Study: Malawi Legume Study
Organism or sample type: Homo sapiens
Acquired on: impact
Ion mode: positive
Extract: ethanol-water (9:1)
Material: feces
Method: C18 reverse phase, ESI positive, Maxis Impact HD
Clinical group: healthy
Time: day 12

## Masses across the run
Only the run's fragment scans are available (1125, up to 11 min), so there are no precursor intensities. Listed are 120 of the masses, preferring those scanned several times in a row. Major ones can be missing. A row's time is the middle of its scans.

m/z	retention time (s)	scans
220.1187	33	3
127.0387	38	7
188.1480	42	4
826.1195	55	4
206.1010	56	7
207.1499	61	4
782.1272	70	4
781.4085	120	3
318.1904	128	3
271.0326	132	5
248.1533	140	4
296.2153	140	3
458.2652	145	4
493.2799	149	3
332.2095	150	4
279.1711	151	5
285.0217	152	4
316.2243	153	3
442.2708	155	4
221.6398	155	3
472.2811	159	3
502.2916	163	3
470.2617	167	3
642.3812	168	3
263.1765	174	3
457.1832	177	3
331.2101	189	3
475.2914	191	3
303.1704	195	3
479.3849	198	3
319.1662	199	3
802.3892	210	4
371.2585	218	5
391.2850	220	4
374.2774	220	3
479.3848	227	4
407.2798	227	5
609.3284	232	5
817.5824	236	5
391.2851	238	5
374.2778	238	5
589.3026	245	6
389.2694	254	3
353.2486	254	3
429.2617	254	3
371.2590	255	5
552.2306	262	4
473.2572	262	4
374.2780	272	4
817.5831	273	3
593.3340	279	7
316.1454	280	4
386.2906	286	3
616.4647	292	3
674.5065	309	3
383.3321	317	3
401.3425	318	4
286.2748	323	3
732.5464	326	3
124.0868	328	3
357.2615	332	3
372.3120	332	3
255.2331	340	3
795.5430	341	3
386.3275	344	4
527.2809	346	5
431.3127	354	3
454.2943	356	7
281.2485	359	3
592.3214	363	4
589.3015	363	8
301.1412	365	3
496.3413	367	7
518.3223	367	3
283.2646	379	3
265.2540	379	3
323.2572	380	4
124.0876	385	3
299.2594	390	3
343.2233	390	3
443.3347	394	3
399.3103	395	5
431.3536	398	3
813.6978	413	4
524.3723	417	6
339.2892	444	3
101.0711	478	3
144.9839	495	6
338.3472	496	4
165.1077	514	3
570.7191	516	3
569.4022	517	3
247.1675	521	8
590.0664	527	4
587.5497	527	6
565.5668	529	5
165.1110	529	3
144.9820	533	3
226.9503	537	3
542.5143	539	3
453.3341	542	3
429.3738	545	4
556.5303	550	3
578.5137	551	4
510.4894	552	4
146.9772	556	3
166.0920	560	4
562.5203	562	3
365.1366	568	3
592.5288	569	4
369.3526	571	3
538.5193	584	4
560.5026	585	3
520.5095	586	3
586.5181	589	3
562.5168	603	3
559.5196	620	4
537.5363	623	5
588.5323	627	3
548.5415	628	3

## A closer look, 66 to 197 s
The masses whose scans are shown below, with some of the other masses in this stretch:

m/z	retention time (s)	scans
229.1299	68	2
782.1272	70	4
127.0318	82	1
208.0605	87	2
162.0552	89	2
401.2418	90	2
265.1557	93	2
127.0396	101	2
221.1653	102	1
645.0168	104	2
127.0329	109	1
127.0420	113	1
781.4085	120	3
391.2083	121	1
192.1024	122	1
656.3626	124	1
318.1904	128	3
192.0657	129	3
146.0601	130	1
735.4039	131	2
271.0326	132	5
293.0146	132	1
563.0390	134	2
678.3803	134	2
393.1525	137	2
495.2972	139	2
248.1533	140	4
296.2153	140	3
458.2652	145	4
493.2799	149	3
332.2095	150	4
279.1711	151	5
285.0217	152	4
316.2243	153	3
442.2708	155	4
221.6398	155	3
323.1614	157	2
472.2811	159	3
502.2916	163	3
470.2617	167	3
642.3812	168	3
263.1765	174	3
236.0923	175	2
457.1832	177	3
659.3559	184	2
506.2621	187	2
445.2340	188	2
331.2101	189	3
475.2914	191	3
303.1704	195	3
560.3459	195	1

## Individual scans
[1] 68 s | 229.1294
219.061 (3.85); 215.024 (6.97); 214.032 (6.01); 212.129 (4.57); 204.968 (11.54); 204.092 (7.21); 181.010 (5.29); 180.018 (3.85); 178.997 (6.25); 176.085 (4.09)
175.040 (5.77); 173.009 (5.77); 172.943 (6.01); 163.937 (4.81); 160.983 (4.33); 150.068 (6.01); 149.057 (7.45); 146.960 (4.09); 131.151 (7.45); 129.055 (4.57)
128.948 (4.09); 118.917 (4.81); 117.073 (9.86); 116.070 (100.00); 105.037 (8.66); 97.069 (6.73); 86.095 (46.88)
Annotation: Tentative composition C12H18N2NaO+. Another ion of the same compound would help confirm this. Some main peaks are unassigned, so the spectrum may be mixed.

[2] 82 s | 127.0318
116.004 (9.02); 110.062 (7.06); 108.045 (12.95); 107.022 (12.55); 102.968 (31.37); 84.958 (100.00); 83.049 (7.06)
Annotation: Reads as inorganic or metal-containing ion. This scan alone may not settle the call. Estimated probability 0.62.

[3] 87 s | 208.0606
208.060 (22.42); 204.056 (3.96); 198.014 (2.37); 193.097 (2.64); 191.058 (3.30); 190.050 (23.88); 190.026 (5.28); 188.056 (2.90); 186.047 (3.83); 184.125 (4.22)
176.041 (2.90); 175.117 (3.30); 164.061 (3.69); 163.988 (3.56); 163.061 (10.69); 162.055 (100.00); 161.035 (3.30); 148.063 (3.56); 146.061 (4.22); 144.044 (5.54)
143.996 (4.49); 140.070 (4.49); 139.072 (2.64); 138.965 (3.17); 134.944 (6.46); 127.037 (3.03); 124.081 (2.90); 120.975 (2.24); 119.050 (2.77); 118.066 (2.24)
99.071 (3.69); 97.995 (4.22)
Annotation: Likely formula C10H9NO4 ([M+H]+, ion C10H10NO4+). This scan alone may not settle the call. Estimated probability 0.92.
Fragment ions: 144.044 C9H6NO+ (loss of CH2O2 + H2O) | 146.061 C9H8NO+ (loss of CH2O3) | 162.055 C9H8NO2+ (loss of CH2O2) | 190.050 C10H8NO3+ (loss of H2O) | 208.060 precursor

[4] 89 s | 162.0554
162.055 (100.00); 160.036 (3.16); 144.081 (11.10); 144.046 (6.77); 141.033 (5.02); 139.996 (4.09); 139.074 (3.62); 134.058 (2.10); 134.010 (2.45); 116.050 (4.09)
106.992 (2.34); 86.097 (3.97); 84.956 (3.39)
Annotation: Composition C9H8NO2+; not identified further. This scan alone may not settle the call.

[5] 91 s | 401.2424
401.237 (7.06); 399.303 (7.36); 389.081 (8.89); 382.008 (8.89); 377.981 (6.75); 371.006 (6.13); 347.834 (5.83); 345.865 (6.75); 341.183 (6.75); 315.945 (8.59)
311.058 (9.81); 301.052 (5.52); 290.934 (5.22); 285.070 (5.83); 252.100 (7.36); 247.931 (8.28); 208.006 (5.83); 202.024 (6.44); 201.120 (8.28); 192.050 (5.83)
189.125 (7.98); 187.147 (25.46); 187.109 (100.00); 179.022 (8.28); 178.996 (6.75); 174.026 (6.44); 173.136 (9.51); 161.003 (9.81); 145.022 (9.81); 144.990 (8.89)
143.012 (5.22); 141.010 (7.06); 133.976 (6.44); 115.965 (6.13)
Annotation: Likely formula C18H32N4O6 ([M+H]+, ion C18H33N4O6+). This scan alone may not settle the call. Estimated probability 0.72.
Fragment ions: 187.109 C8H15N2O3+ | 187.147 C14H19+ | 189.125 C8H17N2O3+ | 192.050 C6H10NO6+ | 341.183 C15H25N4O5+ (loss of C3H8O) | 401.237 precursor

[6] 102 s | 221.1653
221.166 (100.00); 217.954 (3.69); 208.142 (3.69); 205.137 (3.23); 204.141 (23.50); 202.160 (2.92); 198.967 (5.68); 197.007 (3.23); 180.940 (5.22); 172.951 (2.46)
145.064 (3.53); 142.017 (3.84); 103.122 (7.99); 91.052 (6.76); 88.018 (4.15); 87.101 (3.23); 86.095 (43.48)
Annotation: Likely formula C13H20N2O ([M+H]+, ion C13H21N2O+). Estimated probability 0.92. Likely class: Benzene and substituted derivatives. This scan alone may not settle the call.
Fragment ions: 86.095 C5H12N+ (loss of C8H9NO) | 103.122 C5H15N2+ (loss of C8H6O) | 221.166 precursor
Possible structures for C13H20N2O [M+H]+ (probability): N-(5-aminopentyl)-2-phenylacetamide, NCCCCCNC(=O)Cc1ccccc1 (in silico) (0.11) | N-(5-aminopentyl)-4-methylbenzamide, Cc1ccc(C(=O)NCCCCCN)cc1 (0.08) | N-(5-aminopentyl)-2-methylbenzamide, Cc1ccccc1C(=O)NCCCCCN (0.03) | something else (0.78)

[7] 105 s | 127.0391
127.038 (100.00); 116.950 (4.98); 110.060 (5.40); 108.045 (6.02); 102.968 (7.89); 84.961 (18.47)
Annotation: Tentative composition C6H7O3+. This scan alone may not settle the call.

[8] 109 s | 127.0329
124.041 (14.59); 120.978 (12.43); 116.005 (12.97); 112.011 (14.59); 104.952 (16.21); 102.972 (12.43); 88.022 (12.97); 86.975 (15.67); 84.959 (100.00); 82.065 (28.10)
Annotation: Reads as inorganic or metal-containing ion. This scan alone may not settle the call. Estimated probability 0.68.

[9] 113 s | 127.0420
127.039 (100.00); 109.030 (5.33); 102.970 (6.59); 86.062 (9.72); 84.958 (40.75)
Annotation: Reads as inorganic or metal-containing ion. This scan alone may not settle the call. Estimated probability 0.72.

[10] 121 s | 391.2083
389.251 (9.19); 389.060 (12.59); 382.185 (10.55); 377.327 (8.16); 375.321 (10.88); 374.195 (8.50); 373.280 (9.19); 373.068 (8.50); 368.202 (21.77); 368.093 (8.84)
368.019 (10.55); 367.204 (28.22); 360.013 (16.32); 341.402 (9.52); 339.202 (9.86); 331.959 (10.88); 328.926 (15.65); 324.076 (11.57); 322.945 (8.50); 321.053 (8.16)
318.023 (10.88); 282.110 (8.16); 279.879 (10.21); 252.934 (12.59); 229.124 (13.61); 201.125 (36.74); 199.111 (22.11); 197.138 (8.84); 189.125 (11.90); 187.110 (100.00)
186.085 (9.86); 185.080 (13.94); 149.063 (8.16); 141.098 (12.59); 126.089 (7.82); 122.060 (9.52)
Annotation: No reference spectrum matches. Tentative formulas, best first: C17H31N2O8+ 0.09.

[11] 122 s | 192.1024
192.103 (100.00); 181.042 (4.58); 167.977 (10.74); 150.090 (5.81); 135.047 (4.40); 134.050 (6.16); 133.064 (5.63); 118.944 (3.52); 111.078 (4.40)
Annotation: Composition C11H14NO2+; not identified further. This scan alone may not settle the call.

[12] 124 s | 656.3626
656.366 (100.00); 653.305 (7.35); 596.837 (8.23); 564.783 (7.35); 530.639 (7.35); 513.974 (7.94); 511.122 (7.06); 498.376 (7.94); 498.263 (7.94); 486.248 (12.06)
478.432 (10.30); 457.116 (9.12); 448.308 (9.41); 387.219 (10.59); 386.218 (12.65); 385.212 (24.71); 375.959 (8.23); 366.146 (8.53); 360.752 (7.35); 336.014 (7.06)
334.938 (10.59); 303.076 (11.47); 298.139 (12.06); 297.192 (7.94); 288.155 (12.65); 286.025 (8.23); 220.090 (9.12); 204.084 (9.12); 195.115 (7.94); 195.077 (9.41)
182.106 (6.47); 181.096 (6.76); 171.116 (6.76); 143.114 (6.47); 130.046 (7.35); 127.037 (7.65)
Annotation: Likely formula C29H49N7O10 ([M+H]+, ion C29H50N7O10+). This scan alone may not settle the call. Estimated probability 0.89.
Fragment ions: 171.116 C13H15+ | 195.077 C9H11N2O3+ | 195.115 C10H15N2O2+ | 656.366 precursor
Possible structures for C29H49N7O10 [M+H]+ (probability): CC(N)C(=O)NC(C(=O)NC(C(=O)N1CCCC1C(=O)N1CCCC1C(=O)NC(C(=O)NC(C)C(=O)O)C(C)O)C(C)O)C(C)C (in silico) (0.12) | something else (0.88)

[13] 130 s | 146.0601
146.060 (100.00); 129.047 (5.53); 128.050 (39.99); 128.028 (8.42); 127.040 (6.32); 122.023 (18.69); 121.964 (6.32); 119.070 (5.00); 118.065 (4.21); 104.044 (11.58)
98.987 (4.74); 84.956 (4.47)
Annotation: Tentative composition C9H8NO+. Possibly formed in the source.

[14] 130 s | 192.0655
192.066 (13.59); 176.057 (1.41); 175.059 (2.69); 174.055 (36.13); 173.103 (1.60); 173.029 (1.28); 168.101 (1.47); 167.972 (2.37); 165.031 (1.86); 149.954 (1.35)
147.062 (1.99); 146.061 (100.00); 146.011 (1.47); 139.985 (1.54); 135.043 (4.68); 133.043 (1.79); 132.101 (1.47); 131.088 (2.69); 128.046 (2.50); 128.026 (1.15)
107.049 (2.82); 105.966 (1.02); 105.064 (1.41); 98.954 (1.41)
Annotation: Likely (2-oxo-2,3-dihydro-1H-indol-3-yl)acetic acid, O=C(O)CC1C(O)=Nc2ccccc21 (C10H9NO3, [M+H]+). Estimated probability 0.77.
Fragment ions: 135.043 C8H7O2+ (loss of C2H3NO) | 146.061 C9H8NO+ (loss of CH2O2) | 174.055 C10H8NO2+ (loss of H2O) | 192.066 precursor
Possible structures for C10H9NO3 [M+H]+ (probability): (2-oxo-2,3-dihydro-1H-indol-3-yl)acetic acid, O=C(O)CC1C(O)=Nc2ccccc21 (0.77) | 4-hydroxy-1,2-dihydroquinoline-2-carboxylic acid, O=C(O)C1C=C(O)c2ccccc2N1 (0.03) | something else (0.20)

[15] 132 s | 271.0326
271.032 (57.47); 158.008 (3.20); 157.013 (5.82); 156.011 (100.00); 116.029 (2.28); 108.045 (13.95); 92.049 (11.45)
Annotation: [M+H]+, C9H10N4O2S2, Cc1nnc(NS(=O)(=O)c2ccc(N)cc2)s1, sulfamethizole [level 2].
Fragment ions: 92.049 C6H6N+ (piece *c1ccc(N)cc1) | 108.045 C6H6NO+ (loss of C3H5N3OS2) | 156.011 C6H6NO2S+ (piece *S(=O)(=O)c1ccc(N)cc1) | 158.008 C6H8NS2+ (loss of C3H3N3O2) | 271.032 precursor

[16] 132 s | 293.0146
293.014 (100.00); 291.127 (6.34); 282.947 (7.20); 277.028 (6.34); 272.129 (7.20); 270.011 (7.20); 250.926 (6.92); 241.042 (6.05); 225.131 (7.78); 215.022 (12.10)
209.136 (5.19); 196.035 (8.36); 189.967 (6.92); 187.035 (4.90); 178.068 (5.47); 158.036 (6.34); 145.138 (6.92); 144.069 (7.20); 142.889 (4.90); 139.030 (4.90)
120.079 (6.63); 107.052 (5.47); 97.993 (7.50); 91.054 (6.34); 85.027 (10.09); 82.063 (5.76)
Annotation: Elutes with scan 15, and together they fit one molecule, C9H10N4O2S2, as [M+H]+ there and [M+Na]+ here. That would make the ion C9H10N4NaO2S2+.

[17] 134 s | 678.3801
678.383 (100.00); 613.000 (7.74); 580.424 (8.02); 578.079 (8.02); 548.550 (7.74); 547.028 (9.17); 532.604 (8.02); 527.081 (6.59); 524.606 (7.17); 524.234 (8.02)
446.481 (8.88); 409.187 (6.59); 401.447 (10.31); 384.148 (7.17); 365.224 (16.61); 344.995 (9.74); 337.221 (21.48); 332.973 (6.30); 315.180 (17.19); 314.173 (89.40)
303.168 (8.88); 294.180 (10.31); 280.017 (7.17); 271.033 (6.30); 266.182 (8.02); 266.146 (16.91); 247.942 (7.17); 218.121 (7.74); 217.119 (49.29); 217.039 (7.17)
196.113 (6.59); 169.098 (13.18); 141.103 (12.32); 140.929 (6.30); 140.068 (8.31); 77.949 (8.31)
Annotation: Likely formula C32H51N7O9 ([M+H]+, ion C32H52N7O9+). This scan alone may not settle the call. Estimated probability 0.90.
Fragment ions: 141.103 C7H13N2O+ | 169.098 C8H13N2O2+ | 196.113 C14H14N+ | 266.146 C8H20N5O5+ | 266.182 C9H24N5O4+ | 524.234 C23H34N5O9+ (loss of C9H18N2) | 678.383 precursor
Possible structures for C32H51N7O9 [M+H]+ (probability): CC(N)C(=O)N1CCCC1C(=O)N1CCCC1C(=O)NC(C(=O)N1CCCC1C(=O)N1CCCC1C(=O)NC(C(=O)O)C(C)O)C(C)C (in silico) (0.16) | something else (0.84)

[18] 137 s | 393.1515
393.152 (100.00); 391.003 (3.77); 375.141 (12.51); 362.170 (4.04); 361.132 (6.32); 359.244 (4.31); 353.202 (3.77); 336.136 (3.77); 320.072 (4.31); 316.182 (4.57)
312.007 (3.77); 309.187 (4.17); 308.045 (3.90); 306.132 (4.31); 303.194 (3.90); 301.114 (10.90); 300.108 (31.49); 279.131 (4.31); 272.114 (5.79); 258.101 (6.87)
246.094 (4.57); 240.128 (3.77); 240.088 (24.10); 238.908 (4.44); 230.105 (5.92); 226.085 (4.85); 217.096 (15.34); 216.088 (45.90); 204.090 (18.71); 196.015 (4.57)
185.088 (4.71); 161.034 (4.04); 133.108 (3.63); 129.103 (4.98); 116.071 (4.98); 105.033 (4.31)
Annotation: Tentative composition C16H21N6O6+. Estimated probability 0.56.
Fragment ions: 105.033 C7H5O+ | 116.071 C5H10NO2+ | 129.103 C6H13N2O+ | 133.108 C4H13N4O+ | 161.034 C8H5N2O2+ | 300.108 C14H14N5O3+ (loss of C2H7NO3) | 375.141 C16H19N6O5+ (loss of H2O) | 393.152 precursor
Possible structures for C16H20N6O6 [M+H]+ (probability): COC(=O)NC(C(=O)OC)C(O)Cc1c(C)nc2n(C)c3nc[nH]c3c(=O)n12 (0.39) | something else (0.61)

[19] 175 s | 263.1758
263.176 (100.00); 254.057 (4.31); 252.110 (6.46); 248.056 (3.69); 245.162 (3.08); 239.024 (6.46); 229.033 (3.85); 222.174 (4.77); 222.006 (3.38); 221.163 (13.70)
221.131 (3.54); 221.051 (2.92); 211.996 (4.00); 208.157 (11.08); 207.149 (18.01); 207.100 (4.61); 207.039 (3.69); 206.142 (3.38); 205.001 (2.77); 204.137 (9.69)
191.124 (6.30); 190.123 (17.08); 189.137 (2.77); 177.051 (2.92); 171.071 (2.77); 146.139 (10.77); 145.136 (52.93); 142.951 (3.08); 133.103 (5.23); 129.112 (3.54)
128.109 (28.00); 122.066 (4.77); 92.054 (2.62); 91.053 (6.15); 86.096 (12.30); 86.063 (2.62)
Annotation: Tentative composition C15H23N2O2+. Estimated probability 0.58.
Fragment ions: 86.096 C5H12N+ (loss of C10H11NO2) | 91.053 C7H7+ (loss of C8H16N2O2) | 128.109 C7H14NO+ (loss of C8H9NO) | 190.123 C12H16NO+ (loss of C3H7NO) | 204.137 C13H18NO+ (loss of C2H5NO) | 207.149 C12H19N2O+ (loss of C3H4O) | 221.163 C13H21N2O+ (loss of C2H2O) | 263.176 precursor
Possible structures for C15H22N2O2 [M+H]+ (probability): N1-acetyl-N7-phenylacetyl cadaverine, CC(=O)NCCCCCNC(=O)Cc1ccccc1 (0.43) | something else (0.57)

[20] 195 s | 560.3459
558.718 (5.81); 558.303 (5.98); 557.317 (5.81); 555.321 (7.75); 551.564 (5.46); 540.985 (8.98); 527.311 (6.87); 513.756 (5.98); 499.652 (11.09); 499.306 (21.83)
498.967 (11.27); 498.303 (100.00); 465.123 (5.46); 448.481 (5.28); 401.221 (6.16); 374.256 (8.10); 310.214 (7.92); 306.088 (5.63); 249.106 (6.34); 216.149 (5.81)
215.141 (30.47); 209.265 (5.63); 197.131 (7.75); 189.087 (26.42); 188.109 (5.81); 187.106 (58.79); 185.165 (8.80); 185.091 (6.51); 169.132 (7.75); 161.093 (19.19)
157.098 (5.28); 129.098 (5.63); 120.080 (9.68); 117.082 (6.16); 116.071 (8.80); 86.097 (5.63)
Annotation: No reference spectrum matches. Formula: undetermined. Low-mass fragments fit 116.071 C5H10NO2+, 86.097 C5H12N+.

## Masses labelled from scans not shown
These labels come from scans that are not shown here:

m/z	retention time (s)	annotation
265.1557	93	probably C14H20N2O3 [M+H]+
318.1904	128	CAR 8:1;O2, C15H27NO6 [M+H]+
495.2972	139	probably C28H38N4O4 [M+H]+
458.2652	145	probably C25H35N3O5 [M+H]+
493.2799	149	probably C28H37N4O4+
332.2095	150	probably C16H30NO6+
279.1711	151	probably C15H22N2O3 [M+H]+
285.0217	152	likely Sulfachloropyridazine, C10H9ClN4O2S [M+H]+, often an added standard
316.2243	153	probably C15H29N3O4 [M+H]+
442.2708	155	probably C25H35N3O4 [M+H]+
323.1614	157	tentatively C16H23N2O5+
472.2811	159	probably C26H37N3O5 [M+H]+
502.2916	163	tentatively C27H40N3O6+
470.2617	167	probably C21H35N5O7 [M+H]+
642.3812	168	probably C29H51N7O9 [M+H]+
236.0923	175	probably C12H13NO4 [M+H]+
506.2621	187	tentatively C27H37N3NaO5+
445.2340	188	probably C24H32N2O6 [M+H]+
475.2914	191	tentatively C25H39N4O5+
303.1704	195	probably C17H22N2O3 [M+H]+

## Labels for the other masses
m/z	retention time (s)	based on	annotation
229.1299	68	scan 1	tentatively C12H18N2NaO+ (the spectrum may be mixed)
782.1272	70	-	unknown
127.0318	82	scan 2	probably an inorganic or metal-containing ion
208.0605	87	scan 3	probably C10H9NO4 [M+H]+
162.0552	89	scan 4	probably C9H8NO2+
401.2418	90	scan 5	probably C18H32N4O6 [M+H]+
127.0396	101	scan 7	tentatively C6H7O3+
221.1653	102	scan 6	probably C13H20N2O [M+H]+
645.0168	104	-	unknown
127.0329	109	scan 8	probably an inorganic or metal-containing ion
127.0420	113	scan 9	probably an inorganic or metal-containing ion
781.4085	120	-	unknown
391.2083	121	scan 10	unknown
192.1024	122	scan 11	probably C11H14NO2+
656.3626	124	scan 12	probably C29H49N7O10 [M+H]+
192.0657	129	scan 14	likely (2-oxo-2,3-dihydro-1H-indol-3-yl)acetic acid, C10H9NO3 [M+H]+
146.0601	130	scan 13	tentatively C9H8NO+
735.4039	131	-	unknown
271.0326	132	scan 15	putatively sulfamethizole, C9H10N4O2S2 [M+H]+, often an added standard
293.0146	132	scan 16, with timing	probably [M+Na]+ of the molecule that gives 271.0326 (putatively sulfamethizole), often an added standard
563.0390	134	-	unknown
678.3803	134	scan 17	probably C32H51N7O9 [M+H]+
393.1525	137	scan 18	tentatively C16H21N6O6+
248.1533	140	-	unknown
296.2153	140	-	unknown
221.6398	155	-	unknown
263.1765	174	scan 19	tentatively C15H23N2O2+
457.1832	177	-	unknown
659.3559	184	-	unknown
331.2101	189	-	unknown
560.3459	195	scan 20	unknown

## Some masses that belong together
- At 132 s, 2 masses probably come from one molecule, putatively sulfamethizole (C9H10N4O2S2), often an added standard: 271.0326 [M+H]+ and 293.0146 [M+Na]+.